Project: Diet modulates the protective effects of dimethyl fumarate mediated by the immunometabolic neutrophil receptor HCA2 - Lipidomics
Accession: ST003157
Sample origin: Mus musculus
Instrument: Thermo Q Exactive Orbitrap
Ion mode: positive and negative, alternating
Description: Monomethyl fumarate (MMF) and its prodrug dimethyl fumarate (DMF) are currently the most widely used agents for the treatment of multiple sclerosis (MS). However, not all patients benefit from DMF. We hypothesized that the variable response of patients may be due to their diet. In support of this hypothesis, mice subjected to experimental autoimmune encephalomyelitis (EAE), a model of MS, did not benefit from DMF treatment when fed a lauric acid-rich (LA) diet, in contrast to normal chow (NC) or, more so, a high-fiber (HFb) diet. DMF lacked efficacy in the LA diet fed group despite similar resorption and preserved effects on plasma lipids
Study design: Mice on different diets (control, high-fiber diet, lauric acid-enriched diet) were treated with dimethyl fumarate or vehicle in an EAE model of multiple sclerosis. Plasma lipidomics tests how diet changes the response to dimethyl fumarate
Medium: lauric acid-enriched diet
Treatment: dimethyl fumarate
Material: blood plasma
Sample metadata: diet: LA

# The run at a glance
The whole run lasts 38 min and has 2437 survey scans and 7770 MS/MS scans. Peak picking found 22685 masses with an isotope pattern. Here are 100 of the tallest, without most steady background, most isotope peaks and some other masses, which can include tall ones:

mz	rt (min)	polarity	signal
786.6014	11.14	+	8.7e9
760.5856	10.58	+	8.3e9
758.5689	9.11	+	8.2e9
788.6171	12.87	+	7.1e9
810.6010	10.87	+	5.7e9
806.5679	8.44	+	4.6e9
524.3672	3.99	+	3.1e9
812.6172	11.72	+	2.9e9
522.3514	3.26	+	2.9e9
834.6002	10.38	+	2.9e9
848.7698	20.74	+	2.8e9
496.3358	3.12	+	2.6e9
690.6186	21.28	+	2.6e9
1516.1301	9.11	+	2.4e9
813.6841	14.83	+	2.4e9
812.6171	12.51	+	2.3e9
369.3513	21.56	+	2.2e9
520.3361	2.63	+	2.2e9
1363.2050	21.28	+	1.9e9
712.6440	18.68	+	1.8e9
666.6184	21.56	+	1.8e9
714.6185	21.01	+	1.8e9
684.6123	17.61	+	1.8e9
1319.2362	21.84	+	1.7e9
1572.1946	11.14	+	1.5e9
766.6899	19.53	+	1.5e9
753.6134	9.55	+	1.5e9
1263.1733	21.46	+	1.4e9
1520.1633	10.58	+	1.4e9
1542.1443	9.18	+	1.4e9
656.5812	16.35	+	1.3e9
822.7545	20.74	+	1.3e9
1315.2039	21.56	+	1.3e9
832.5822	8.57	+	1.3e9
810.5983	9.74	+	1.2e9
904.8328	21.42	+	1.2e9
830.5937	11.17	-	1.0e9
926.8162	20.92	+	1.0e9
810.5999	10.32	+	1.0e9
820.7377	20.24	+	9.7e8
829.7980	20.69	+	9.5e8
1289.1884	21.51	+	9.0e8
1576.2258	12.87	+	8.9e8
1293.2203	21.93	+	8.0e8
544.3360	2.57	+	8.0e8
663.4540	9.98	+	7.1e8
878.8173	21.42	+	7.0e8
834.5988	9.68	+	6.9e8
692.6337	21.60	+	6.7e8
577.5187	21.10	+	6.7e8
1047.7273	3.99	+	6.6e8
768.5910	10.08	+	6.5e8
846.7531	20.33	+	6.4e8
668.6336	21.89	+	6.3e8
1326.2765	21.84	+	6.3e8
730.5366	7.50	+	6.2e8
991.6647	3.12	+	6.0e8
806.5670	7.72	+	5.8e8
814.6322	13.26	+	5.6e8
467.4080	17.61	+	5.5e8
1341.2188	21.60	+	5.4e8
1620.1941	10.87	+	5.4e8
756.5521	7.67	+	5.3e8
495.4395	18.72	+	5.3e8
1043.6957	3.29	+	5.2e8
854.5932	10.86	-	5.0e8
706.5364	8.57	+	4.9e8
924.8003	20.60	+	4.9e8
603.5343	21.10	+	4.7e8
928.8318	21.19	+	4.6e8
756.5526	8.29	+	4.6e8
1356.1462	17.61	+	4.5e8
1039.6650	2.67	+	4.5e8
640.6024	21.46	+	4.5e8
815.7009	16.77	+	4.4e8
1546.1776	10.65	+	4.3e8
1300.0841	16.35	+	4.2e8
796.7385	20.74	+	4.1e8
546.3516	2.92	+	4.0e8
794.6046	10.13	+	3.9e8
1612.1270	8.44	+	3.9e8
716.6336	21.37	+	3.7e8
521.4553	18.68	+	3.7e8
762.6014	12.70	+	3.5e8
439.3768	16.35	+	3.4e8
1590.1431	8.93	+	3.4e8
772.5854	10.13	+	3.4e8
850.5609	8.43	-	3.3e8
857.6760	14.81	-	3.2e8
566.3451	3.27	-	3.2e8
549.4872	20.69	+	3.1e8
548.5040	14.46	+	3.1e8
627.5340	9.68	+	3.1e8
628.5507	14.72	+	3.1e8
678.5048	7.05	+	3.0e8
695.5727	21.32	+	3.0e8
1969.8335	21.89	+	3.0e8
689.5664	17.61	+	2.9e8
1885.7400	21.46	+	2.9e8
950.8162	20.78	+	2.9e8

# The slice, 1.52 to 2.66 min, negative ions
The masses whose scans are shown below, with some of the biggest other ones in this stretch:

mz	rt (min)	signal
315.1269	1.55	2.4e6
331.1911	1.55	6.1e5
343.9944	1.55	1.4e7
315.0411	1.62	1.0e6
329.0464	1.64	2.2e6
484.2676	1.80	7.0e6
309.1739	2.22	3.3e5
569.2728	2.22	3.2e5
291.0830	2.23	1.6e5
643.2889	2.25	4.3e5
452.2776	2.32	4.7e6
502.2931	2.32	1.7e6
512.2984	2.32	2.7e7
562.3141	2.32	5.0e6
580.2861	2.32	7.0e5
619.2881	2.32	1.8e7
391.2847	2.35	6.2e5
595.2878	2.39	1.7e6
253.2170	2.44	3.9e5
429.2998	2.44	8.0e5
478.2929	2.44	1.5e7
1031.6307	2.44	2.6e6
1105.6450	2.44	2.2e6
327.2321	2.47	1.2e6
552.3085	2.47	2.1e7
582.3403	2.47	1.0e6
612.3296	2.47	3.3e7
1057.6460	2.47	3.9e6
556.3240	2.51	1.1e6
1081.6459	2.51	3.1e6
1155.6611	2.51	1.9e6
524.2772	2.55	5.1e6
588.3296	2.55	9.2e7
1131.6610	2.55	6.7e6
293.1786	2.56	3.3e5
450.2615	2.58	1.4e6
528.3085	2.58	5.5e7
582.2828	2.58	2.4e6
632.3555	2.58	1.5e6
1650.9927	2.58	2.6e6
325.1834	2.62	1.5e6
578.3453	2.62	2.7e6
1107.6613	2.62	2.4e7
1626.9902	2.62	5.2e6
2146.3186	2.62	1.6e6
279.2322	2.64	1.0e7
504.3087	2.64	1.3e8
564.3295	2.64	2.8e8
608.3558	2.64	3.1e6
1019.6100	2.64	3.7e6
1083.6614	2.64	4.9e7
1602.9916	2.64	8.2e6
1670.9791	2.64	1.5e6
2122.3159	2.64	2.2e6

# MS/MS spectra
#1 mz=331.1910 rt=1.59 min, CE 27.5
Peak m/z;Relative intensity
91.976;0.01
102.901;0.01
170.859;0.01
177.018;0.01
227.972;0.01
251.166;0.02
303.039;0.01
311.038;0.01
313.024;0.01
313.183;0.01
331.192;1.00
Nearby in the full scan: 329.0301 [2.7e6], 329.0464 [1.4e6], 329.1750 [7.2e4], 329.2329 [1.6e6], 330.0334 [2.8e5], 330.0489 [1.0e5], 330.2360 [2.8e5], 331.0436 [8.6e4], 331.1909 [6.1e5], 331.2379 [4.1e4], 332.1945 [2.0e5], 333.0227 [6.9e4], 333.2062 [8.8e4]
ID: Ion formula probably C20H27O4-.

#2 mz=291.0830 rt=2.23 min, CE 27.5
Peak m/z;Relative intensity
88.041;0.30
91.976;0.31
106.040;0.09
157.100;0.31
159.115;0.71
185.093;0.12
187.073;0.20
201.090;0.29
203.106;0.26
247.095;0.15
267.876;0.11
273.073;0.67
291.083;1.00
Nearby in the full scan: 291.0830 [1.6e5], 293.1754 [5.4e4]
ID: Formula C10H16N2O8, ion [M-H]-. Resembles EDTA (O=C(O)CN(CCN(CC(=O)O)CC(=O)O)CC(=O)O) but not peak for peak; possibly an isomer. Class: Organic acids and derivatives / Carboxylic acids and derivatives.
Peaks:
  291.083 C10H15N2O8- (precursor)
  273.073 C10H13N2O7- (loss of H2O)
  247.095 C9H15N2O6- (loss of CO2)
  203.106 C8H15N2O4- (loss of C2O4)
  201.090 C8H13N2O4- (loss of C2H2O4)
  187.073 C7H11N2O4-
  185.093 C8H13N2O3-
  159.115 C7H15N2O2-
  157.100 C7H13N2O2-
  88.041 C3H6NO2-

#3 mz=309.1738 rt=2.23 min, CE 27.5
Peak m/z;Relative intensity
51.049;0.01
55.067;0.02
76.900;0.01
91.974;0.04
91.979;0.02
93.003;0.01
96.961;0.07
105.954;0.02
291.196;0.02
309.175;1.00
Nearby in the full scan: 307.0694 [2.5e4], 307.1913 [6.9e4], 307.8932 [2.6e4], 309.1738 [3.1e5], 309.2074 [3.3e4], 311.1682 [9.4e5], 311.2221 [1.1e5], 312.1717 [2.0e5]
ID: Ion C14H29O5S-, likely [M-H]- of C14H30O5S; structure open. (p = 0.83). Likely class: Organic sulfuric acids and derivatives. This scan alone may not settle the call.
Peaks:
  309.175 C14H29O5S- (precursor)
  96.961 HO4S-
  93.003 C2H5O2S-
Candidates for C14H30O5S [M-H]-, with the chance of each:
  C12-ae1s (tentative), CCCCCCCCCCCCOCCOS(=O)(=O)O (0.08)
  O=S(=O)(O)OCCCCCCCCCCCCCCO (in silico) (0.08)
  2-hydroxytetradecyl hydrogen sulfate, CCCCCCCCCCCCC(O)COS(=O)(=O)O (0.07)
  something else (0.77)

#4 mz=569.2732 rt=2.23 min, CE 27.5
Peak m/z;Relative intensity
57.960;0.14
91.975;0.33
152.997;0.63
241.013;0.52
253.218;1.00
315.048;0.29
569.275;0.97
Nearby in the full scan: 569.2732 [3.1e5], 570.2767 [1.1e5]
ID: Level 3: LPI 16:1 | C25H47O12P | [M-H]-. Double-bond position and branching are not determined.
Peaks:
  569.275 C25H46O12P- (precursor)
  315.048 C9H16O10P-
  253.218 C16H29O2-
  152.997 C3H6O5P-

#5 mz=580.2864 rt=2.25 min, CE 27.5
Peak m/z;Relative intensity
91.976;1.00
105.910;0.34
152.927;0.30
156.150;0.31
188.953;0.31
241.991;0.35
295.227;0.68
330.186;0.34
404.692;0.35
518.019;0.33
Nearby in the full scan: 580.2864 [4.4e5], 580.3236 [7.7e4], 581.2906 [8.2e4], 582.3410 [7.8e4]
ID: Ion formula probably C24H48NNaO11P-. This ion alone may not settle the call. (p = 0.77).
Peaks:
  330.186 C16H29NO4P-

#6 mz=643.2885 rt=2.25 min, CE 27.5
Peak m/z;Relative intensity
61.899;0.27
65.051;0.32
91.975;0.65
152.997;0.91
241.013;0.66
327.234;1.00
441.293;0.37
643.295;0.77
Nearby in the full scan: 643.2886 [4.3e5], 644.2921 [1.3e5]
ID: LPI 22:6, C31H49O12P, [M-H]-; lysophosphatidylinositol by its class-specific fragments. The chain is known only by its carbons and double bonds.
Peaks:
  643.295 C31H48O12P- (precursor)
  152.997 C3H6O5P-

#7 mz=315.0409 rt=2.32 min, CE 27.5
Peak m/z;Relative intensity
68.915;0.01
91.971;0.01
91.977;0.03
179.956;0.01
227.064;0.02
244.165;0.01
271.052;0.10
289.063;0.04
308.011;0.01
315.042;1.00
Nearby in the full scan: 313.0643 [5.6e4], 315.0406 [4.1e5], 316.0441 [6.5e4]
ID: Ion C18H7N2O4-, likely [M-H]- of C18H8N2O4; structure open.

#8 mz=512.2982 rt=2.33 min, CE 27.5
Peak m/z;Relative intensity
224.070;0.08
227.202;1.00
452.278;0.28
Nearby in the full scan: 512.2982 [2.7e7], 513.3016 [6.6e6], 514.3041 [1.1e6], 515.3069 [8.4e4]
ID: LPC 14:0, C22H46NO7P, [M+HCOO]-; lysophosphatidylcholine by its class-specific fragments.
Peaks:
  452.278 C21H43NO7P- (loss of C2H4O2)
  227.202 C14H27O2-
  224.070 C7H15NO5P-

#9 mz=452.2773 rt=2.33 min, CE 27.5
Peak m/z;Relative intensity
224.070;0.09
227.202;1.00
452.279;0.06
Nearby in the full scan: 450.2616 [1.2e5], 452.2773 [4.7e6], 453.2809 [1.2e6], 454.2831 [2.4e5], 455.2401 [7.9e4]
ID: Elutes with scan 8, whose fragments include this mass, so it may be a piece formed before the scan. Going by this scan only: Ion C21H43NO7P-, likely [M-H]- of C21H44NO7P; structure open. (p = 0.98). Likely class: Glycerophospholipids.
Peaks:
  452.279 C21H43NO7P- (precursor)
  227.202 C14H27O2-
  224.070 C7H15NO5P-

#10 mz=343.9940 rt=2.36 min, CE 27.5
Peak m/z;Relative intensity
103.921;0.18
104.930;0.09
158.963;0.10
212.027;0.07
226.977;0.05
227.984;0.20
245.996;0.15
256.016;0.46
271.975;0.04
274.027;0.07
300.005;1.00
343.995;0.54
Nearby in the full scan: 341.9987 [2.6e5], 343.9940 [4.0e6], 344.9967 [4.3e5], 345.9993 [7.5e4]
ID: Neutral losses: CO2 to 300.005. No formula scored well. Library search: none.

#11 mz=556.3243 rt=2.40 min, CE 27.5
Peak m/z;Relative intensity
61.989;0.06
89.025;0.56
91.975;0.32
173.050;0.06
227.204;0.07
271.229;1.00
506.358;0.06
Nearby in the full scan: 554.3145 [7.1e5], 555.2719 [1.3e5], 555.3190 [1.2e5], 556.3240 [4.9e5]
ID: A weak lead: LPC 16:0;O, C24H50NO8P, [M+HCOO]-. This scan alone may not settle the call. (p = 0.74).
Peaks:
  271.229 C16H31O3-
  227.204 C14H27O2-
  89.025 C3H5O3-

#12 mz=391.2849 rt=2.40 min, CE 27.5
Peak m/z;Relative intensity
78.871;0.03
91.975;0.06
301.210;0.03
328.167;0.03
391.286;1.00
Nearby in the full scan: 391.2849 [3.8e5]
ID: Ion formula probably C24H39O4-. This scan alone may not settle the call.

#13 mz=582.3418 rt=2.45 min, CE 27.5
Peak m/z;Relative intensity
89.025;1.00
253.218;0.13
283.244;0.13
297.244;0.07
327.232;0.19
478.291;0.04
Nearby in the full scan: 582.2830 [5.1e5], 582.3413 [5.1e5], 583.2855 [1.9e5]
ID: Ion formula probably C27H53NO10P-. This ion alone may not settle the call. (p = 0.89) The spectrum may be mixed.
Peaks:
  478.291 C23H45NO7P-
  327.232 C15H36O5P-
  297.244 C18H33O3-
  283.244 C21H31-
  253.218 C16H29O2-
  89.025 C3H5O3-

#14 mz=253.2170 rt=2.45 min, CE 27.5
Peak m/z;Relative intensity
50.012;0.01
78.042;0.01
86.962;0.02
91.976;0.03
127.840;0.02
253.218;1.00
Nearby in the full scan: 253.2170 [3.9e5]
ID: Ion formula probably C16H29O2-.

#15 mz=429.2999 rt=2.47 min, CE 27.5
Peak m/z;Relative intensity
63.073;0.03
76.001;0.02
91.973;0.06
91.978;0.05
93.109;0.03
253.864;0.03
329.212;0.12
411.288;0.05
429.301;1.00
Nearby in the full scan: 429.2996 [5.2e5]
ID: Ion formula probably C27H41O4-. This scan alone may not settle the call.

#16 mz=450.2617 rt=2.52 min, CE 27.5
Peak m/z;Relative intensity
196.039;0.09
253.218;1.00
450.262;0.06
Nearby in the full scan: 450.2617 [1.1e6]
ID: Lipid: LPE 16:1 (C21H42NO7P, [M-H]-). The chain is known only by its carbons and double bonds.
Peaks:
  450.262 C21H41NO7P- (precursor)
  253.218 C16H29O2-
  196.039 C5H11NO5P-

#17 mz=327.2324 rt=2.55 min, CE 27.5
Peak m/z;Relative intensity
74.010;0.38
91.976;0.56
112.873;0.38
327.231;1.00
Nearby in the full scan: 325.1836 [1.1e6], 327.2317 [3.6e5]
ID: Ion formula probably C22H31O2-. This scan alone may not settle the call.

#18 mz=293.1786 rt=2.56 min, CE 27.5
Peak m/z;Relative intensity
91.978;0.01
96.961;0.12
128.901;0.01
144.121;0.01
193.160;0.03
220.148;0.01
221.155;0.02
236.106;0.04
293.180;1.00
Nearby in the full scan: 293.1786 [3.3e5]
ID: Ion C14H29O4S-, likely [M-H]- of C14H30O4S; structure open. (p = 0.77).
Peaks:
  293.180 C14H29O4S- (precursor)
  221.155 C14H21O2-
  193.160 C13H21O-
  96.961 HO4S-
Candidates for C14H30O4S [M-H]-, with the chance of each:
  Myristyl sulfate, CCCCCCCCCCCCCCOS(=O)(=O)O (0.13)
  sodium-tetradecyl-sulfate, CCCCC(CC)CCC(CC(C)C)OS(=O)(=O)O (0.13)
  something else (0.74)

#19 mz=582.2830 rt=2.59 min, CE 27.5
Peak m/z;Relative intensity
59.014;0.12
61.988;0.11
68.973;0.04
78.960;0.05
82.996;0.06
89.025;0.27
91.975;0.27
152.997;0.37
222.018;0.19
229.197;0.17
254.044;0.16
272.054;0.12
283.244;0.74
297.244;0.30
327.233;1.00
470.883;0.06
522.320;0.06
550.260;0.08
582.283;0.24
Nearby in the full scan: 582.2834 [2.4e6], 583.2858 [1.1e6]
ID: Ion formula probably C29H45NO9P-. (p = 0.61).
Peaks:
  582.283 C29H45NO9P- (precursor)
  550.260 C28H41NO8P- (loss of CH4O)
  297.244 C18H33O3-
  283.244 C21H31-
  254.044 C7H13NO7P-
  229.197 C17H25-
  222.018 C6H9NO6P-
  152.997 C3H6O5P-
  89.025 C3H5O3-
  78.960 O3P-
  59.014 C2H3O2-

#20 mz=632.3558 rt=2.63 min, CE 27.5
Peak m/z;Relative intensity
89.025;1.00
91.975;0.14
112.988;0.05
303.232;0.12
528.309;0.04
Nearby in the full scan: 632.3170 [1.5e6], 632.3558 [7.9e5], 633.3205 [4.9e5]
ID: Ion formula probably C31H55NO10P-. This ion alone may not settle the call. (p = 0.74) The spectrum may be mixed.
Peaks:
  528.309 C27H47NO7P-
  303.232 C20H31O2-
  112.988 C4HO4-
  89.025 C3H5O3-

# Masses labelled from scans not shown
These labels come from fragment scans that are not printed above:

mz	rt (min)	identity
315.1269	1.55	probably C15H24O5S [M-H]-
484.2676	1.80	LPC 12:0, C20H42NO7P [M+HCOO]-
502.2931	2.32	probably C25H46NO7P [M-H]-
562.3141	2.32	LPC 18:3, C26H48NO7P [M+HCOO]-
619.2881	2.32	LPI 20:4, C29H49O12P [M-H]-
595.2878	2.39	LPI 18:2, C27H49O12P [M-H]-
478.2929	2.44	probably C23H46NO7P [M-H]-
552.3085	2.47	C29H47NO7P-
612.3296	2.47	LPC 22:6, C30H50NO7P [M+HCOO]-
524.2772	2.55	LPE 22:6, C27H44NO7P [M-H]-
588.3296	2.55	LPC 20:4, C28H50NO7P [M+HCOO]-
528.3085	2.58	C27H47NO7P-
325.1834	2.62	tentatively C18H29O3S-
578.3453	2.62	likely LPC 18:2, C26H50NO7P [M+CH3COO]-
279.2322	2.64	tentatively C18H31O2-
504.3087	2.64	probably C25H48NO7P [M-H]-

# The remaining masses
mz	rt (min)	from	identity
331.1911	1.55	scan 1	tentatively C20H27O4-
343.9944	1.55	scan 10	unknown
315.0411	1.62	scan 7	probably C18H8N2O4 [M-H]-
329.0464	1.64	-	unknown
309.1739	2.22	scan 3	probably C14H30O5S [M-H]-
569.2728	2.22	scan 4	LPI 16:1, C25H47O12P [M-H]-
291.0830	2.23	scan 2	tentatively EDTA or an isomer, C10H16N2O8 [M-H]-, usually a lab contaminant
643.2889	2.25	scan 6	LPI 22:6, C31H49O12P [M-H]-
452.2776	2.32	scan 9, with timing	C21H43NO7P-, probably an in-source fragment of the molecule that gives 512.2984 (LPC 14:0)
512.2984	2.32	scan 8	LPC 14:0, C22H46NO7P [M+HCOO]-
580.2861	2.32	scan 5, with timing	probably [M+HCOO+HCOONa]- of the molecule that gives 512.2984 (LPC 14:0)
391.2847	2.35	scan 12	tentatively C24H39O4-
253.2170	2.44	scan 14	tentatively C16H29O2-
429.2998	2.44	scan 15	tentatively C27H41O4-
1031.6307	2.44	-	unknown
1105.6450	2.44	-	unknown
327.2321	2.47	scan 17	tentatively C22H31O2-
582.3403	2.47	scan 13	tentatively C27H53NO10P- (the spectrum may be mixed)
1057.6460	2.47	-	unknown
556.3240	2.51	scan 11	tentatively LPC 16:0;O, C24H50NO8P [M+HCOO]-
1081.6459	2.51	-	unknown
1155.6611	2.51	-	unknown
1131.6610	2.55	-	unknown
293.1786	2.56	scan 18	probably C14H30O4S [M-H]-
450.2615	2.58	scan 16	LPE 16:1, C21H42NO7P [M-H]-
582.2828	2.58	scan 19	tentatively C29H45NO9P-
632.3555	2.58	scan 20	tentatively C31H55NO10P- (the spectrum may be mixed)
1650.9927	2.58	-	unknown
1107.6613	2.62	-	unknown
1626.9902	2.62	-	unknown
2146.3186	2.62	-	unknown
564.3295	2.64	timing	probably [M+HCOO]- of the molecule that gives 578.3453 (likely LPC 18:2)
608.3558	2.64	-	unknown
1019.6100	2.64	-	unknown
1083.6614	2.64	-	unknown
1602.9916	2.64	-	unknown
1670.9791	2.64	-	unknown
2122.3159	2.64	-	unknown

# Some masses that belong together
- At 2.32 min, 3 masses probably come from one molecule, LPC 14:0 (C22H46NO7P): 512.2984 [M+HCOO]-, 580.2861 [M+HCOO+HCOONa]- and 452.2776 fragment.
- At 2.62 min, 2 masses probably come from one molecule, likely LPC 18:2 (C26H50NO7P): 578.3453 [M+CH3COO]- and 564.3295 [M+HCOO]-.